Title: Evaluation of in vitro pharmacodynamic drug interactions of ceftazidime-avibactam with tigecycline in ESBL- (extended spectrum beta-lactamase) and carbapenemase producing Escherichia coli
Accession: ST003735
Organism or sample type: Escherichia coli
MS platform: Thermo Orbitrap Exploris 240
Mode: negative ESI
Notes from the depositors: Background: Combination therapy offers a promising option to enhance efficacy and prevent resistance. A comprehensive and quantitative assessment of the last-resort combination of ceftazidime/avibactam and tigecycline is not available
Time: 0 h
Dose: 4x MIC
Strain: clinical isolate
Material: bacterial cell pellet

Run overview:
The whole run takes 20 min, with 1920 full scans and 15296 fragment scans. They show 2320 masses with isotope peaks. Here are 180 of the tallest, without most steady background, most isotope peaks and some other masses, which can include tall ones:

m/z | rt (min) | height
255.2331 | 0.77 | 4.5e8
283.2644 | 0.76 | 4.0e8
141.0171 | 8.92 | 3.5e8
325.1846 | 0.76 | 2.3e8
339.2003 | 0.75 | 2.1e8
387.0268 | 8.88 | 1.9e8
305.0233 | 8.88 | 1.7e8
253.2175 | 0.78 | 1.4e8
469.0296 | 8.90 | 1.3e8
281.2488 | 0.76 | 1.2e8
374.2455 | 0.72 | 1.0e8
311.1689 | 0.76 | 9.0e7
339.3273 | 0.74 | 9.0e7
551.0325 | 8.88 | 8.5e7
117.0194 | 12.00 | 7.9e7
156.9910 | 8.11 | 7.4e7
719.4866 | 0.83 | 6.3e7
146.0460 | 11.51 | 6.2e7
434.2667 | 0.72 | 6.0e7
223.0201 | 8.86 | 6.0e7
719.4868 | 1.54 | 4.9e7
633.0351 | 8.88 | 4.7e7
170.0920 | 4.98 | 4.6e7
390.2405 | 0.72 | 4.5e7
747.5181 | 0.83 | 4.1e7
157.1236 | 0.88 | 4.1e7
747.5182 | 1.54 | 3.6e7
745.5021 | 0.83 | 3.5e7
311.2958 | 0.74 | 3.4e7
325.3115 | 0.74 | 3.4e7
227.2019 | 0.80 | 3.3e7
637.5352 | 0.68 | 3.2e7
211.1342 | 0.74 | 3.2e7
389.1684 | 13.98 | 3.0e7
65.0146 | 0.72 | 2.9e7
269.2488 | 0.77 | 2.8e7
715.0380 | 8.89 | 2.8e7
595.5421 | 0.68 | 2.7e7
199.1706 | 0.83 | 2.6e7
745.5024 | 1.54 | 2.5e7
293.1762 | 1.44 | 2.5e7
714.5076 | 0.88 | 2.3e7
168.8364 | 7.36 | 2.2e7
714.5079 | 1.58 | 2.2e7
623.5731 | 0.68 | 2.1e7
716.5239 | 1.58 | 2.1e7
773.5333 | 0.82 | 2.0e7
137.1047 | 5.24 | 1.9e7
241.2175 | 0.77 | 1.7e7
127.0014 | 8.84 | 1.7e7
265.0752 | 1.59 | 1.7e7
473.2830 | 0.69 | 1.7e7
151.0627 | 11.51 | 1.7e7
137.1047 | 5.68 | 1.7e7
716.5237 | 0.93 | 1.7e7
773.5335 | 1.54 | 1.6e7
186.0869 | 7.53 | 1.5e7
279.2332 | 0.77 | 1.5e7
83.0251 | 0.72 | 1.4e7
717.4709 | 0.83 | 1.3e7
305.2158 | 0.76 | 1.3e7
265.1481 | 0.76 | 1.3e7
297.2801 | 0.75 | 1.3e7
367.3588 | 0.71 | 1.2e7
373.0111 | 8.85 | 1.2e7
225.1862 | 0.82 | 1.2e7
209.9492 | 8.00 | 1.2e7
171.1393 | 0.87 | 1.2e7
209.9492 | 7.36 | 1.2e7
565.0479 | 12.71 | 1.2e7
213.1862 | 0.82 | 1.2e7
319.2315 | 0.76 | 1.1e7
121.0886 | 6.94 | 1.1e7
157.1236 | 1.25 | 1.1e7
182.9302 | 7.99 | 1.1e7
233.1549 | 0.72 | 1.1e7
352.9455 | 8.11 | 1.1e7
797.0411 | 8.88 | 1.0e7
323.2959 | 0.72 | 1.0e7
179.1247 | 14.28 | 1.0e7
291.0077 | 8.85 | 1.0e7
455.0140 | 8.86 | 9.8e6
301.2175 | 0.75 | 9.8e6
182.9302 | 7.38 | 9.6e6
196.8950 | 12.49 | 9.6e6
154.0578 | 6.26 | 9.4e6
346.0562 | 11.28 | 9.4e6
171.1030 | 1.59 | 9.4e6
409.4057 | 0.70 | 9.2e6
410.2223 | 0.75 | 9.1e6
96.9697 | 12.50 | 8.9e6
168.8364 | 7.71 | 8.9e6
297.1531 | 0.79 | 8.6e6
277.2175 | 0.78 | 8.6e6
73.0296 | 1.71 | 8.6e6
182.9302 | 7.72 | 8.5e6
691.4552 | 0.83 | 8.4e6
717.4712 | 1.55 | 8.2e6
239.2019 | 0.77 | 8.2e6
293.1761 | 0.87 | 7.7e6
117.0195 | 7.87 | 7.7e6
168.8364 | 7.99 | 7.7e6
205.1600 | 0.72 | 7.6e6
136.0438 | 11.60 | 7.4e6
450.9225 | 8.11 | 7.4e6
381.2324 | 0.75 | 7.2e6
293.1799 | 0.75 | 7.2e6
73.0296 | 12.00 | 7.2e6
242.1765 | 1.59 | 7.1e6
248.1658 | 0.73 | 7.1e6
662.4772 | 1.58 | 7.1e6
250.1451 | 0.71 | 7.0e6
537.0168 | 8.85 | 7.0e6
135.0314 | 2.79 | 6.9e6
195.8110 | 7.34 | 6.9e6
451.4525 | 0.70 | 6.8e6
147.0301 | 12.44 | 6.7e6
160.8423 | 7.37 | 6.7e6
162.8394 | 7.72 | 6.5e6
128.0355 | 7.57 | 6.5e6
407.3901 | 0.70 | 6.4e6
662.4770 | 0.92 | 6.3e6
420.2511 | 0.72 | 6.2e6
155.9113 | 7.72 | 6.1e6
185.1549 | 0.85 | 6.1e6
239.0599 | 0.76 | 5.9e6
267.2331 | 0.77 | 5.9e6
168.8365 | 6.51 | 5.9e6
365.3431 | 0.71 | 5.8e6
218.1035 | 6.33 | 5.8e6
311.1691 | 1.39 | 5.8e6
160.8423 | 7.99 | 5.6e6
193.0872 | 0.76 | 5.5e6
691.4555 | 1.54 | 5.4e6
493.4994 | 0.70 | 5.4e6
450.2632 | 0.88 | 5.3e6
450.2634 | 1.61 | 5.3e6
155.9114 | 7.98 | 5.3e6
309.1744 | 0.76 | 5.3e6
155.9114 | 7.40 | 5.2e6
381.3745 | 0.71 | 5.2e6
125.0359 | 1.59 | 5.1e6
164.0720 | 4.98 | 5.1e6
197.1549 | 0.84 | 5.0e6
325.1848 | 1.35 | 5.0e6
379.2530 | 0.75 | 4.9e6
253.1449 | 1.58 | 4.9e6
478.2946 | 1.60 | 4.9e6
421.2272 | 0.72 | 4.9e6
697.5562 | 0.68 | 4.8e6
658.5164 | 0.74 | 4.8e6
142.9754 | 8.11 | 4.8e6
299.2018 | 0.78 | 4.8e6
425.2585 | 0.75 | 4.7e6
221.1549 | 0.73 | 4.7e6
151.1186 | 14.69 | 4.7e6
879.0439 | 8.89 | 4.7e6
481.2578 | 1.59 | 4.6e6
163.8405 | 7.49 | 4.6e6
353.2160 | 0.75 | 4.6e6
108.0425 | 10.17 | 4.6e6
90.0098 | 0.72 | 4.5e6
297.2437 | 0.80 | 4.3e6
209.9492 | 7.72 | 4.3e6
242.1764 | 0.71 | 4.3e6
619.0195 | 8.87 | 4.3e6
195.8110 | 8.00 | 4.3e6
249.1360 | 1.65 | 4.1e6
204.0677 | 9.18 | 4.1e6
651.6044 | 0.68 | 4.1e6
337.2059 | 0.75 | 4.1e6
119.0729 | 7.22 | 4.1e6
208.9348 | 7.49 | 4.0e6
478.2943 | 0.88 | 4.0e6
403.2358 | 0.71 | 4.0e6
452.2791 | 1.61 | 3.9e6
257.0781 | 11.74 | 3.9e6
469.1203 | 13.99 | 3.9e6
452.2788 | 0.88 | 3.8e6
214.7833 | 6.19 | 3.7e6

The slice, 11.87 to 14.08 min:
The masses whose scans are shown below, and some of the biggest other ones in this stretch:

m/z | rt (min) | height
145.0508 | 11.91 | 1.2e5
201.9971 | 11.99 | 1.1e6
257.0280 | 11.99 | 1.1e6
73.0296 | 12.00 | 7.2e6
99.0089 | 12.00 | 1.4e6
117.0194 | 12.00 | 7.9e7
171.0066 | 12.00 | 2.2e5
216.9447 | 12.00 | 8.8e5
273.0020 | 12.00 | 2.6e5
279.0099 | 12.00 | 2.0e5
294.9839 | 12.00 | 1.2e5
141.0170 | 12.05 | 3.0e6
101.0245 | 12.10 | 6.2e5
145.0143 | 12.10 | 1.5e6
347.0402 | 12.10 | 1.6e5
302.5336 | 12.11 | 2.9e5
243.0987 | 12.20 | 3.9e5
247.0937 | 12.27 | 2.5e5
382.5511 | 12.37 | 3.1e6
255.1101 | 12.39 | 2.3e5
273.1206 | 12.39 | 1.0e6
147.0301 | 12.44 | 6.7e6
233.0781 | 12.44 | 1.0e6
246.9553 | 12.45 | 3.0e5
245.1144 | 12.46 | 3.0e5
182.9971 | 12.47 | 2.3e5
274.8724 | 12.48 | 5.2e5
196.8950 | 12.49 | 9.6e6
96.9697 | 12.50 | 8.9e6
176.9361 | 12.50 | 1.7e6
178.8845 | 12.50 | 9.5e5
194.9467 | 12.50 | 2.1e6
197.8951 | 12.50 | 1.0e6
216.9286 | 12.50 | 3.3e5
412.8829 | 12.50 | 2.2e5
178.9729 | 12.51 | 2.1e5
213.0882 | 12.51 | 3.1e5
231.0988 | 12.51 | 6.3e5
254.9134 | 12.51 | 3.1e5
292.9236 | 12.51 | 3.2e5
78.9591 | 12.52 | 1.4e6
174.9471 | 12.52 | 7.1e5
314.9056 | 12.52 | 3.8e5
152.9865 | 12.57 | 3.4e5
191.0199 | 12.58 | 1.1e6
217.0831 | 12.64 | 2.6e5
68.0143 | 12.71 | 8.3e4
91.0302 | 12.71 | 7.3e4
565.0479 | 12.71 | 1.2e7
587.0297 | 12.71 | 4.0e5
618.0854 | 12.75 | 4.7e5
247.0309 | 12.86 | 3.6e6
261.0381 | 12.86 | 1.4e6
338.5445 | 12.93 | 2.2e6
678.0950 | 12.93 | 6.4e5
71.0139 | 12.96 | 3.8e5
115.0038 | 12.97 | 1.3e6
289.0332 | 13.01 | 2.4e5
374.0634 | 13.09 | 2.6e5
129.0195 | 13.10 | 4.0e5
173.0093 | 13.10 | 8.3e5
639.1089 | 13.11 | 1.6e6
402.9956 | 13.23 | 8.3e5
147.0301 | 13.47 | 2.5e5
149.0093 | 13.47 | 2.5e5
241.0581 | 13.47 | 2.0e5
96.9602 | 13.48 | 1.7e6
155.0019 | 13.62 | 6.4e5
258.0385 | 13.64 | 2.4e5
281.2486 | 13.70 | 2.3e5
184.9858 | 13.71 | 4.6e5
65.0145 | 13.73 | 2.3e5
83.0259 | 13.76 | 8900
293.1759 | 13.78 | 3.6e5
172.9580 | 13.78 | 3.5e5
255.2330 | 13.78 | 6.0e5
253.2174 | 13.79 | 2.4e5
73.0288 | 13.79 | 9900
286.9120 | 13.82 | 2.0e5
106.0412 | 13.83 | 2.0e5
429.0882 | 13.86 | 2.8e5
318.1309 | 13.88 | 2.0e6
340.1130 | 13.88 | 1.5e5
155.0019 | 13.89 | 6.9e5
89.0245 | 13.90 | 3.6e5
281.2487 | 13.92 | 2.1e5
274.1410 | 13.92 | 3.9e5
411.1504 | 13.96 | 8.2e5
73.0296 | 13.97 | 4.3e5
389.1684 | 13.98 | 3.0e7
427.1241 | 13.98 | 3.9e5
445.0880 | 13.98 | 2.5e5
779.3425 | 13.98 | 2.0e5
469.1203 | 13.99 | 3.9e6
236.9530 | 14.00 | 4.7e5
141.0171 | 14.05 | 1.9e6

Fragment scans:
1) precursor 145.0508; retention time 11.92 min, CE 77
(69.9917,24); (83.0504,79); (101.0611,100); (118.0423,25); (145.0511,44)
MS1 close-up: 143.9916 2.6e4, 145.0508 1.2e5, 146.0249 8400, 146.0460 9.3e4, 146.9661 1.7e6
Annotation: Ion formula C6H9O4-; adduct and structure open. (p = 1.00). Class: Fatty Acyls.
Peak formulas, by exact mass:
- m/z 83.0504 C5H7O- (loss of CH2O3)
- m/z 101.0611 C5H9O2- (loss of CO2)
- m/z 145.0511 C6H9O4- (precursor)

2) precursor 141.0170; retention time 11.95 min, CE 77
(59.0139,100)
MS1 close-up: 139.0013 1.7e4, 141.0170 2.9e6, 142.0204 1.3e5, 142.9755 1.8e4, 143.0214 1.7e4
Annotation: Ion formula C4H6NaO4-; adduct and structure open. This ion alone may not settle the call. (p = 0.90).
Peak formulas, by exact mass:
- m/z 59.0139 C2H3O2- (loss of C2H3NaO2)

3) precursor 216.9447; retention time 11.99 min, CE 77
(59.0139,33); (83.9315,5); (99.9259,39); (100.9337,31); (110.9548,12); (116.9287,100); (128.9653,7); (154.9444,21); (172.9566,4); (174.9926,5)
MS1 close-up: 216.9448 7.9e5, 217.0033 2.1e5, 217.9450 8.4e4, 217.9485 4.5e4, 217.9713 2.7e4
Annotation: Likely inorganic or metal-containing ion. (p = 0.80)

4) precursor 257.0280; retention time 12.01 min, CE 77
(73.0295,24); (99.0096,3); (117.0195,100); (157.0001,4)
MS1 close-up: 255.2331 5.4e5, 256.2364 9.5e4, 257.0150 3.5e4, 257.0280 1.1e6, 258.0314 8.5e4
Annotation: Unknown.

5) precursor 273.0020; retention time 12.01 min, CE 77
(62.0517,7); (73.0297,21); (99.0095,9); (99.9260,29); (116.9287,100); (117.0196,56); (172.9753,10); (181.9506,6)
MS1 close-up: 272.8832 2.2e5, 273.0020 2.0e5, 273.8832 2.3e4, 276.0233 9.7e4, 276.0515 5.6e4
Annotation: Not annotated. The spectrum may be mixed.

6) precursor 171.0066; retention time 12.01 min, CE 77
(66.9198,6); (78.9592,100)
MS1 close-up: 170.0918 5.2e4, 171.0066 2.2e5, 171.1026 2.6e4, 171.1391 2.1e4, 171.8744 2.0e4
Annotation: Likely formula C3H9O6P ([M-H]-, ion C3H8O6P-). This scan alone may not settle the call. (p = 0.92).
Candidates for C3H9O6P [M-H]-, with the chance of each:
- Glycerol 3-phosphate, O=P(O)(O)OCC(O)CO, p=37%
- Glycerol 2-phosphate, O=P(O)(O)OC(CO)CO, p=18%
- 1,1-dihydroxypropan-2-yl dihydrogen phosphate, CC(OP(=O)(O)O)C(O)O, p=4%
- something else, p=41%
Peak formulas, by exact mass:
- m/z 78.9592 O3P- (loss of C3H8O3)

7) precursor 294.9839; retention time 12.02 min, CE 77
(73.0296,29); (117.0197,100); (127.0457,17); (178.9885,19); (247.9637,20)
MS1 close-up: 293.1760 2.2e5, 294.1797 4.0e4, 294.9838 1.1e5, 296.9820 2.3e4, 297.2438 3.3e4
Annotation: Not annotated.

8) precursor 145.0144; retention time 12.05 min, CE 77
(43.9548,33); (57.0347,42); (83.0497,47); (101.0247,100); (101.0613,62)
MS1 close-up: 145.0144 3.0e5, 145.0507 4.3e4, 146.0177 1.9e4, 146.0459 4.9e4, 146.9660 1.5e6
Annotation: Ion formula C5H5O5-; adduct and structure open. (p = 1.00).
Peak formulas, by exact mass:
- m/z 57.0347 C3H5O- (loss of C2O4)
- m/z 101.0247 C4H5O3- (loss of CO2)

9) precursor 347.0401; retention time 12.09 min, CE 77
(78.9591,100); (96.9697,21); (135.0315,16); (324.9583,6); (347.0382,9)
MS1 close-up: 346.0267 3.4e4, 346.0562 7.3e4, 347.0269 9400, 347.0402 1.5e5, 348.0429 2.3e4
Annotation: Inosine-5'-monophosphate, O=c1nc[nH]c2c1ncn2C1OC(COP(=O)(O)O)C(O)C1O; C10H13N4O8P, [M-H]-. No standard was run. (p = 0.91). Class: Purine nucleotides.
Candidates for C10H13N4O8P [M-H]-, with the chance of each:
- Inosine-5'-monophosphate, O=c1nc[nH]c2c1ncn2C1OC(COP(=O)(O)O)C(O)C1O, p=91%
- something else, p=9%
Peak formulas, by exact mass:
- m/z 78.9591 O3P- metaphosphate
- m/z 96.9697 H2O4P- dihydrogen phosphate
- m/z 135.0315 C5H3N4O- (piece *n1cnc2c(=O)nc[nH]c21)
- m/z 347.0382 C10H12N4O8P- (precursor)

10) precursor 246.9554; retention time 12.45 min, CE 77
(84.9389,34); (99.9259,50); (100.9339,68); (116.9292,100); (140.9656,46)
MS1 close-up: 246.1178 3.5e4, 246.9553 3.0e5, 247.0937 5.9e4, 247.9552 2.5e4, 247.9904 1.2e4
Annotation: Likely inorganic or metal-containing ion. (p = 0.80)

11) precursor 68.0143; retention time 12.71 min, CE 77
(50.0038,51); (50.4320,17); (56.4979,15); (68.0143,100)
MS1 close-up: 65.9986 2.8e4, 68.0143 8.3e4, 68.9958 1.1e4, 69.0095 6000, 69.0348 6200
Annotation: Best ion formula, uncertain: C3H2NO-. This scan alone may not settle the call. (p = 0.83).
Peak formulas, by exact mass:
- m/z 50.0038 C3N- (loss of H2O)
- m/z 68.0143 C3H2NO- (precursor)

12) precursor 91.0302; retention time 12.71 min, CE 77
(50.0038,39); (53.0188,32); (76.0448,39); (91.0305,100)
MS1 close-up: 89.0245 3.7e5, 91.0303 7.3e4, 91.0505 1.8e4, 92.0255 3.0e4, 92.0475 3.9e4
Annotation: Best ion formula, uncertain: C5H3N2-.

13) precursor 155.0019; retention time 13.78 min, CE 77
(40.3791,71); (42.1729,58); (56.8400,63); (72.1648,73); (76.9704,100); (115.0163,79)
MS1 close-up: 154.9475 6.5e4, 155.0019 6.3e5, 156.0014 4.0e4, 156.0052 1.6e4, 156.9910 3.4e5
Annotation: Best ion formula, uncertain: C3H7O5S-. This scan alone may not settle the call.

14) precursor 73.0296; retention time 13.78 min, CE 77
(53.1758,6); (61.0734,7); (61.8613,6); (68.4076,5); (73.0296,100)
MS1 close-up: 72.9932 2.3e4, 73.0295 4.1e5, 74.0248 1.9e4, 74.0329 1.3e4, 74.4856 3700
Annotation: Ion formula C3H5O2-; adduct and structure open. This scan alone may not settle the call.

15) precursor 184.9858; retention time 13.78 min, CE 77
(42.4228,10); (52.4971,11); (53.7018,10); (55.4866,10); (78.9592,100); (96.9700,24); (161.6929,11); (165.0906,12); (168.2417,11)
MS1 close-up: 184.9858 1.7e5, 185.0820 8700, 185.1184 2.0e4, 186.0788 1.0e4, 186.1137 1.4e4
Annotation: Likely formula C3H7O7P ([M-H]-, ion C3H6O7P-). (p = 0.93).
Candidates for C3H7O7P [M-H]-, with the chance of each:
- 3-phosphoglyceric acid, O=C(O)C(O)COP(=O)(O)O, p=48%
- 2-phosphoglyceric acid, O=C(O)C(CO)OP(=O)(O)O, p=21%
- (3,3-dihydroxy-2-oxopropyl) dihydrogen phosphate, O=C(COP(=O)(O)O)C(O)O, p=4%
- something else, p=27%
Peak formulas, by exact mass:
- m/z 78.9592 O3P-
- m/z 96.9700 H2O4P- (loss of C3H4O3)

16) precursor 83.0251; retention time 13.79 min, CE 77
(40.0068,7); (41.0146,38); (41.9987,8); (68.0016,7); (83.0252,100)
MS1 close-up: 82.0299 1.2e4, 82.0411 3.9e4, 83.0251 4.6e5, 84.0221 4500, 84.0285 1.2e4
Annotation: Likely formula C3H4N2O ([M-H]-, ion C3H3N2O-). (p = 0.98).
Candidates for C3H4N2O [M-H]-, with the chance of each:
- N-cyanoacetamide, CC(=O)NC#N, p=43%
- something else, p=57%
Peak formulas, by exact mass:
- m/z 41.9987 CNO- (loss of C2H3N)
- m/z 68.0016 C2N2O-•
- m/z 83.0252 C3H3N2O- (precursor)

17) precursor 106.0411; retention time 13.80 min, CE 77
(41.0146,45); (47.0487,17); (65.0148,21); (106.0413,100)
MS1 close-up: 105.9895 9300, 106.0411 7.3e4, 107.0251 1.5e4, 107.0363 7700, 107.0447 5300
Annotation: Likely formula C5H5N3 ([M-H]-, ion C5H4N3-). (p = 0.91).
Peak formulas, by exact mass:
- m/z 65.0148 C3HN2- (loss of C2H3N)
- m/z 106.0413 C5H4N3- (precursor)

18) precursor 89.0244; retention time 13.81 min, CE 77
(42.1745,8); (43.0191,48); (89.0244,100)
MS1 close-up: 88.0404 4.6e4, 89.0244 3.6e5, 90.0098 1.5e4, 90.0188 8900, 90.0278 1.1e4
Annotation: Ion formula C3H5O3-; adduct and structure open. This scan alone may not settle the call. (p = 0.98).
Peak formulas, by exact mass:
- m/z 43.0191 C2H3O- (loss of CH2O2)
- m/z 89.0244 C3H5O3- (precursor)

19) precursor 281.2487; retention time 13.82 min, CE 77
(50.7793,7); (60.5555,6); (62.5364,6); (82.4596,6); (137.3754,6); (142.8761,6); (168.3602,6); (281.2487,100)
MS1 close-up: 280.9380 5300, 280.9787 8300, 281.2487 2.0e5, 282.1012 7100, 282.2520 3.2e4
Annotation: Ion formula C18H33O2-; adduct and structure open. This scan alone may not settle the call.

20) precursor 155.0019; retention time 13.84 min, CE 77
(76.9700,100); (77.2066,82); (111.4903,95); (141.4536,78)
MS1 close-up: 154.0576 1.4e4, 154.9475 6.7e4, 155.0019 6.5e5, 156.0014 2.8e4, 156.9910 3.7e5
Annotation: Best ion formula, uncertain: C3H7O5S-. This scan alone may not settle the call.

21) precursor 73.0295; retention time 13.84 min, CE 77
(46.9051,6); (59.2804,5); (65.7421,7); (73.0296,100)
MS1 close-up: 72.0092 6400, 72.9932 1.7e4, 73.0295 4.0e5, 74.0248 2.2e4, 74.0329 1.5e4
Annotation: Best ion formula, uncertain: C3H5O2-. This scan alone may not settle the call.

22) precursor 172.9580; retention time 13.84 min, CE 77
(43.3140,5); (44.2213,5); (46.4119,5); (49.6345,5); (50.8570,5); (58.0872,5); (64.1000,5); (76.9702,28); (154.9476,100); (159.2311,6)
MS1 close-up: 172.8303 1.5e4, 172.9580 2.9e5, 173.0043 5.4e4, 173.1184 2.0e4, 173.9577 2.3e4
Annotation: Ion formula C2H5O5S2-; adduct and structure open. This scan alone may not settle the call. (p = 0.92).
Peak formulas, by exact mass:
- m/z 76.9702 CHO2S- (loss of CH4O3S)
- m/z 154.9476 C2H3O4S2- (loss of H2O)

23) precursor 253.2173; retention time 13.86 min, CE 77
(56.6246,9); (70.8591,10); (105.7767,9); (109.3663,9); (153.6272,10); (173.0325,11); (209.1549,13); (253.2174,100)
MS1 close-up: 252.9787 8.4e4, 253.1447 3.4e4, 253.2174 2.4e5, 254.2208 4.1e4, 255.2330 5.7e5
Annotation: Ion formula C16H29O2-; adduct and structure open. This scan alone may not settle the call.

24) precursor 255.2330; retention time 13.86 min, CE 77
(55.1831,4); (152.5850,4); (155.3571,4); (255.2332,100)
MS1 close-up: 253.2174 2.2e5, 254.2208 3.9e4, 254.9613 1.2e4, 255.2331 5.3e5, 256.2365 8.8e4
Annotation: Best ion formula, uncertain: C16H31O2-. This scan alone may not settle the call.

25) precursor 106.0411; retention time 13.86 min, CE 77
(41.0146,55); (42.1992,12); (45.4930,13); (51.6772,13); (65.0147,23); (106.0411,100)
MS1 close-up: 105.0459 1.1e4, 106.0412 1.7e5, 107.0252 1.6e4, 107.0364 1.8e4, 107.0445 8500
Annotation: Likely formula C5H5N3 ([M-H]-, ion C5H4N3-). (p = 0.89).
Candidates for C5H5N3 [M-H]-, with the chance of each:
- 5-ethynyl-1H-imidazol-2-amine, C#Cc1cnc(N)[nH]1, p=10%
- CC(CC#N)=NC#N (in silico), p=4%
- something else, p=86%
Peak formulas, by exact mass:
- m/z 65.0147 C3HN2- (loss of C2H3N)
- m/z 106.0411 C5H4N3- (precursor)

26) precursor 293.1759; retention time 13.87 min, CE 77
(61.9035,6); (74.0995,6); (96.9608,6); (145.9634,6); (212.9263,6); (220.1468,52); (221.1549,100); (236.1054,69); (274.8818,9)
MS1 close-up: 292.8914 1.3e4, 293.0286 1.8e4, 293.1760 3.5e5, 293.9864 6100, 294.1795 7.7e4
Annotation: Tentative formulas, best first: C17H25O4-, score 0.90.

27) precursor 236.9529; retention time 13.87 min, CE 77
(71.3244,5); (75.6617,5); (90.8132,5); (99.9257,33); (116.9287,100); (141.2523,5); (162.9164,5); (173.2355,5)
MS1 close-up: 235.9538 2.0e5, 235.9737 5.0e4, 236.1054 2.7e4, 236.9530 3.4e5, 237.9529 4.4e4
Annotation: Likely metal adduct ion. (p = 0.53)

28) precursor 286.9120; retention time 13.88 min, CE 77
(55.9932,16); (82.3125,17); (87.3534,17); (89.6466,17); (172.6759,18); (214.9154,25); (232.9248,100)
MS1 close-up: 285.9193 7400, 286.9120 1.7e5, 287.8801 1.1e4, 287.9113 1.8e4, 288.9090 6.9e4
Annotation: Likely inorganic or metal-containing ion. This scan alone may not settle the call. (p = 0.78)

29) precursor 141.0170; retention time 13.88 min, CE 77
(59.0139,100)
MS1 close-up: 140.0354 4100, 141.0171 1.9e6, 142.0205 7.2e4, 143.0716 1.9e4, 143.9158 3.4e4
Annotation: Ion formula C4H6NaO4-; adduct and structure open. This ion alone may not settle the call. (p = 0.93).
Peak formulas, by exact mass:
- m/z 59.0139 C2H3O2- (loss of C2H3NaO2)

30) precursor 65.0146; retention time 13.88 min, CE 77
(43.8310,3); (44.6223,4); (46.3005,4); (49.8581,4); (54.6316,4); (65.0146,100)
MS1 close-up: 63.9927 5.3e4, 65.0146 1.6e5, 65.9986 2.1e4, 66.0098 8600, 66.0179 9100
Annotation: Best ion formula, uncertain: C3HN2-. This scan alone may not settle the call.

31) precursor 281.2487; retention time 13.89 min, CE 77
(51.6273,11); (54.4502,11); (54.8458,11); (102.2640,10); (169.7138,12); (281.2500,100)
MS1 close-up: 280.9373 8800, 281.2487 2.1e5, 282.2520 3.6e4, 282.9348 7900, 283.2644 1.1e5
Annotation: Ion formula C18H33O2-; adduct and structure open. This scan alone may not settle the call.

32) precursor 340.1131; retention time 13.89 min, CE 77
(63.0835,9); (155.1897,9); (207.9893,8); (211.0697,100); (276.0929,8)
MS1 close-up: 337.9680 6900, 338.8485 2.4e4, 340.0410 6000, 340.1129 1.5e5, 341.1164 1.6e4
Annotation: [M+Na-2H]- of C12H21N3O7; best candidate, uncertain: gamma-glutamyl-meso-diaminopimelic acid, NC(CCCC(NC(=O)CCC(N)C(=O)O)C(=O)O)C(=O)O. (p = 0.61). Class: Carboxylic acids and derivatives. This ion alone may not settle the call.
Peak formulas, by exact mass:
- m/z 211.0697 C7H12N2NaO4-

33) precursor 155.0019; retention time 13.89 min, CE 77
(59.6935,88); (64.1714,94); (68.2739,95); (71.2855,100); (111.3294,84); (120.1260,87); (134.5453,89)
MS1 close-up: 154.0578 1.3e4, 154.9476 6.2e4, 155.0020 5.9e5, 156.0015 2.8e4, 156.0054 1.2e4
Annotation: Best ion formula, uncertain: C3H7O5S-. This scan alone may not settle the call. Much of the strong signal is not assigned to this ion.

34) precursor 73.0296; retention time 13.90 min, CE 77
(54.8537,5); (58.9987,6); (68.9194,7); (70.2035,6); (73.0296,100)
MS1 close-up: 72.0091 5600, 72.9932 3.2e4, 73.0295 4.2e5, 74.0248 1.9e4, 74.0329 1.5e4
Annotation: Ion formula C3H5O2-; adduct and structure open. This scan alone may not settle the call.

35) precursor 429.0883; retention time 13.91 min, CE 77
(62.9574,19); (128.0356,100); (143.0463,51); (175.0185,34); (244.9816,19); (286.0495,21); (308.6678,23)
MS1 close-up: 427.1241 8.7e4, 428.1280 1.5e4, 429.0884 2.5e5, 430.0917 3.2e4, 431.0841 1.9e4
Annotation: Unassigned.

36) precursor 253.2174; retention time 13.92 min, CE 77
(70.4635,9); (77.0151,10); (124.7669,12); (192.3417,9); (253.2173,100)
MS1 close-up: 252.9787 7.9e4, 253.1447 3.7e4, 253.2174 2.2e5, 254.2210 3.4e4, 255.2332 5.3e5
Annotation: Ion formula C16H29O2-; adduct and structure open. This scan alone may not settle the call.

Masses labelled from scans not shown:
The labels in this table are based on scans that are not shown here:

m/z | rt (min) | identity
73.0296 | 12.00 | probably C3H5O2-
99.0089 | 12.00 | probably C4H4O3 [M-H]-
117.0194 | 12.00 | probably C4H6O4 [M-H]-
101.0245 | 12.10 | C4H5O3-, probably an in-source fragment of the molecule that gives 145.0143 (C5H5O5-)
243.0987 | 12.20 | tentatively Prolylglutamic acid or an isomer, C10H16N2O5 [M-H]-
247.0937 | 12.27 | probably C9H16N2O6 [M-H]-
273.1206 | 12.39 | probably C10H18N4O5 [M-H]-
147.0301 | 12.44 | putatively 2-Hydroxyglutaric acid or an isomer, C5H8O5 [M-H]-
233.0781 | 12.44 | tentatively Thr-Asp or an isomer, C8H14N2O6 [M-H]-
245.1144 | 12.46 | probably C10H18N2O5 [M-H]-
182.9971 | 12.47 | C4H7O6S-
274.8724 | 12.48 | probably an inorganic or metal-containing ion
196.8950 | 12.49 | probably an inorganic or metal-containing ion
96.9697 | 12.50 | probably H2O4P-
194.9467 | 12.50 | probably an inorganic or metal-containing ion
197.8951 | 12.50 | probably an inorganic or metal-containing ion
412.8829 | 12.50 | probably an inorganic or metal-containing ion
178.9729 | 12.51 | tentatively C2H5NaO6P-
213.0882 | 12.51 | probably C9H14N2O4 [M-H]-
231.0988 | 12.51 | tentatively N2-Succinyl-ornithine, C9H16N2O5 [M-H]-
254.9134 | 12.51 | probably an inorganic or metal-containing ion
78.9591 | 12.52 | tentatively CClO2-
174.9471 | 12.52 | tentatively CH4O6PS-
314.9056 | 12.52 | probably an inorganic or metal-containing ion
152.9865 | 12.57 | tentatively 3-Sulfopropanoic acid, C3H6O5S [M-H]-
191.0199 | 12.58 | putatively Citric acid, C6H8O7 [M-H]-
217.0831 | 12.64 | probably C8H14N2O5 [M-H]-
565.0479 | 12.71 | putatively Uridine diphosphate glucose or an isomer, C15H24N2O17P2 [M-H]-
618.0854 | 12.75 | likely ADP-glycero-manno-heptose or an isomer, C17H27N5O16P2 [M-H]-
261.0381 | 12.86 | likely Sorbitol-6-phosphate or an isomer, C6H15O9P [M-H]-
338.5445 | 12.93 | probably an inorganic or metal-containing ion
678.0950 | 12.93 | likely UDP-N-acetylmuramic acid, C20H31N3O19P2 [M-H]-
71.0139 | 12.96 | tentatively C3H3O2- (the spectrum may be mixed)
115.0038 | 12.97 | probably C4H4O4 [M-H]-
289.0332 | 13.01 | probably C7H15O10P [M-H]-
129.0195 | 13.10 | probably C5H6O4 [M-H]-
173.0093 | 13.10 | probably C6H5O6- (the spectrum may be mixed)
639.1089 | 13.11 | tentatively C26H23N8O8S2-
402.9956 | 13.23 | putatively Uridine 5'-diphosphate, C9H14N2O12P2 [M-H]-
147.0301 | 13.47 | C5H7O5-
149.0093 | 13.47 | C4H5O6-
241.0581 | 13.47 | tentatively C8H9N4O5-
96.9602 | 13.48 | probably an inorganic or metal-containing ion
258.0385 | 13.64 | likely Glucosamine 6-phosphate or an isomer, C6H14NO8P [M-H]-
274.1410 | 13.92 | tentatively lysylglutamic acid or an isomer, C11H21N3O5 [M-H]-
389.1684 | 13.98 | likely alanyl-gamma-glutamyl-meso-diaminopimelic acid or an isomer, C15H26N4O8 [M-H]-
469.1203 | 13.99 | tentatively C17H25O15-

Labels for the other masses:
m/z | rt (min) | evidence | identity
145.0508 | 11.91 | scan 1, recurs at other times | C6H9O4- (perhaps background, or a peak's tail)
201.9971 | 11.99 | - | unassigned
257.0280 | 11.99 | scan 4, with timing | probably [2M+Na-2H]- of the molecule that gives 117.0194 (C4H6O4)
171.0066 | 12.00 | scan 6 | probably C3H9O6P [M-H]-
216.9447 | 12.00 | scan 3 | probably an inorganic or metal-containing ion
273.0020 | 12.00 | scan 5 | unassigned
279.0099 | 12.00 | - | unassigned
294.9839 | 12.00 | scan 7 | unassigned
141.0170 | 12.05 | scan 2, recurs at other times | probably C4H6NaO4- (perhaps background, or a peak's tail)
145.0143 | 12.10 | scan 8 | C5H5O5-
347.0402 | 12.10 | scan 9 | Inosine-5'-monophosphate, C10H13N4O8P [M-H]-
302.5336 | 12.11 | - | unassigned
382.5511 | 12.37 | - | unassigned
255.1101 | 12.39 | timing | probably [M-H-H2O]- of the molecule that gives 273.1206 (C10H18N4O5)
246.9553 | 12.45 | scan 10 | probably an inorganic or metal-containing ion
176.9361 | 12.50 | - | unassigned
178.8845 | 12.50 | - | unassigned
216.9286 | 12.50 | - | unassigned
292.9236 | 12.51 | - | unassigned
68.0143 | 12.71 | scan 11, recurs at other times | tentatively C3H2NO- (perhaps background, or a peak's tail)
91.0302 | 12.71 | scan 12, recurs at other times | tentatively C5H3N2- (perhaps background, or a peak's tail)
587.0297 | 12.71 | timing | probably [M+Na-2H]- of the molecule that gives 565.0479 (putatively Uridine diphosphate glucose or an isomer)
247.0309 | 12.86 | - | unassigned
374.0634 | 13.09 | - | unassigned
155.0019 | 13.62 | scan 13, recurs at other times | tentatively C3H7O5S- (perhaps background, or a peak's tail)
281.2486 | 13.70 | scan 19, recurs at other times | probably C18H33O2- (perhaps background, or a peak's tail)
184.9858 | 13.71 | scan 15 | probably C3H7O7P [M-H]-
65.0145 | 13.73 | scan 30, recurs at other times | tentatively C3HN2- (perhaps background, or a peak's tail)
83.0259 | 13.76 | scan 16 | probably C3H4N2O [M-H]-
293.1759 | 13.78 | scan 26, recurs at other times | unassigned (perhaps background, or a peak's tail)
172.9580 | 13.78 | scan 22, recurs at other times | probably C2H5O5S2- (perhaps background, or a peak's tail)
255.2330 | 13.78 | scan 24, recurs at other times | tentatively C16H31O2- (perhaps background, or a peak's tail)
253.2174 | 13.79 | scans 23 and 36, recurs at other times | probably C16H29O2- (perhaps background, or a peak's tail)
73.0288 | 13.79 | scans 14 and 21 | probably C3H5O2-
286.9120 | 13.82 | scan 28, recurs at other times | probably an inorganic or metal-containing ion (perhaps background, or a peak's tail)
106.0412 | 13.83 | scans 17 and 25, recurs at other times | probably C5H5N3 [M-H]- (perhaps background, or a peak's tail)
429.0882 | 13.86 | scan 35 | unassigned
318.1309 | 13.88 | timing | probably [M-H]- of the molecule that gives 340.1130 (tentatively gamma-glutamyl-meso-diaminopimelic acid)
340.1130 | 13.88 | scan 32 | tentatively gamma-glutamyl-meso-diaminopimelic acid, C12H21N3O7 [M+Na-2H]-
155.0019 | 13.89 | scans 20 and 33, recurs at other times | tentatively C3H7O5S- (perhaps background, or a peak's tail)
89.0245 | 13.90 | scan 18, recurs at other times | probably C3H5O3- (perhaps background, or a peak's tail)
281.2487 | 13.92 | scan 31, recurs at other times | probably C18H33O2- (perhaps background, or a peak's tail)
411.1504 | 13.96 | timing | probably [M+Na-2H]- of the molecule that gives 389.1684 (C15H26N4O8)
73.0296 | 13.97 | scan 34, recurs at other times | probably C3H5O2- (perhaps background, or a peak's tail)
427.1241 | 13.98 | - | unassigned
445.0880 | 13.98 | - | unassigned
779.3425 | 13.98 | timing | probably [2M-H]- of the molecule that gives 389.1684 (C15H26N4O8)
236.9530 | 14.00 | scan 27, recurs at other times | probably a metal adduct ion (perhaps background, or a peak's tail)
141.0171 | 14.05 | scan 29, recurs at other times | probably C4H6NaO4- (perhaps background, or a peak's tail)

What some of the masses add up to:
- At 12.00 min, 2 masses probably come from one molecule, C4H6O4: 117.0194 [M-H]- and 257.0280 [2M+Na-2H]-.
- At 12.39 min, 2 masses probably come from one molecule, C10H18N4O5: 273.1206 [M-H]- and 255.1101 [M-H-H2O]-.
- At 12.71 min, 2 masses probably come from one molecule, putatively Uridine diphosphate glucose or an isomer (C15H24N2O17P2): 565.0479 [M-H]- and 587.0297 [M+Na-2H]-.
- At 13.88 min, 2 masses probably come from one molecule, tentatively gamma-glutamyl-meso-diaminopimelic acid (C12H21N3O7): 340.1130 [M+Na-2H]- and 318.1309 [M-H]-.
- At 13.98 min, 3 masses probably come from one molecule, likely alanyl-gamma-glutamyl-meso-diaminopimelic acid or an isomer (C15H26N4O8): 389.1684 [M-H]-, 411.1504 [M+Na-2H]- and 779.3425 [2M-H]-.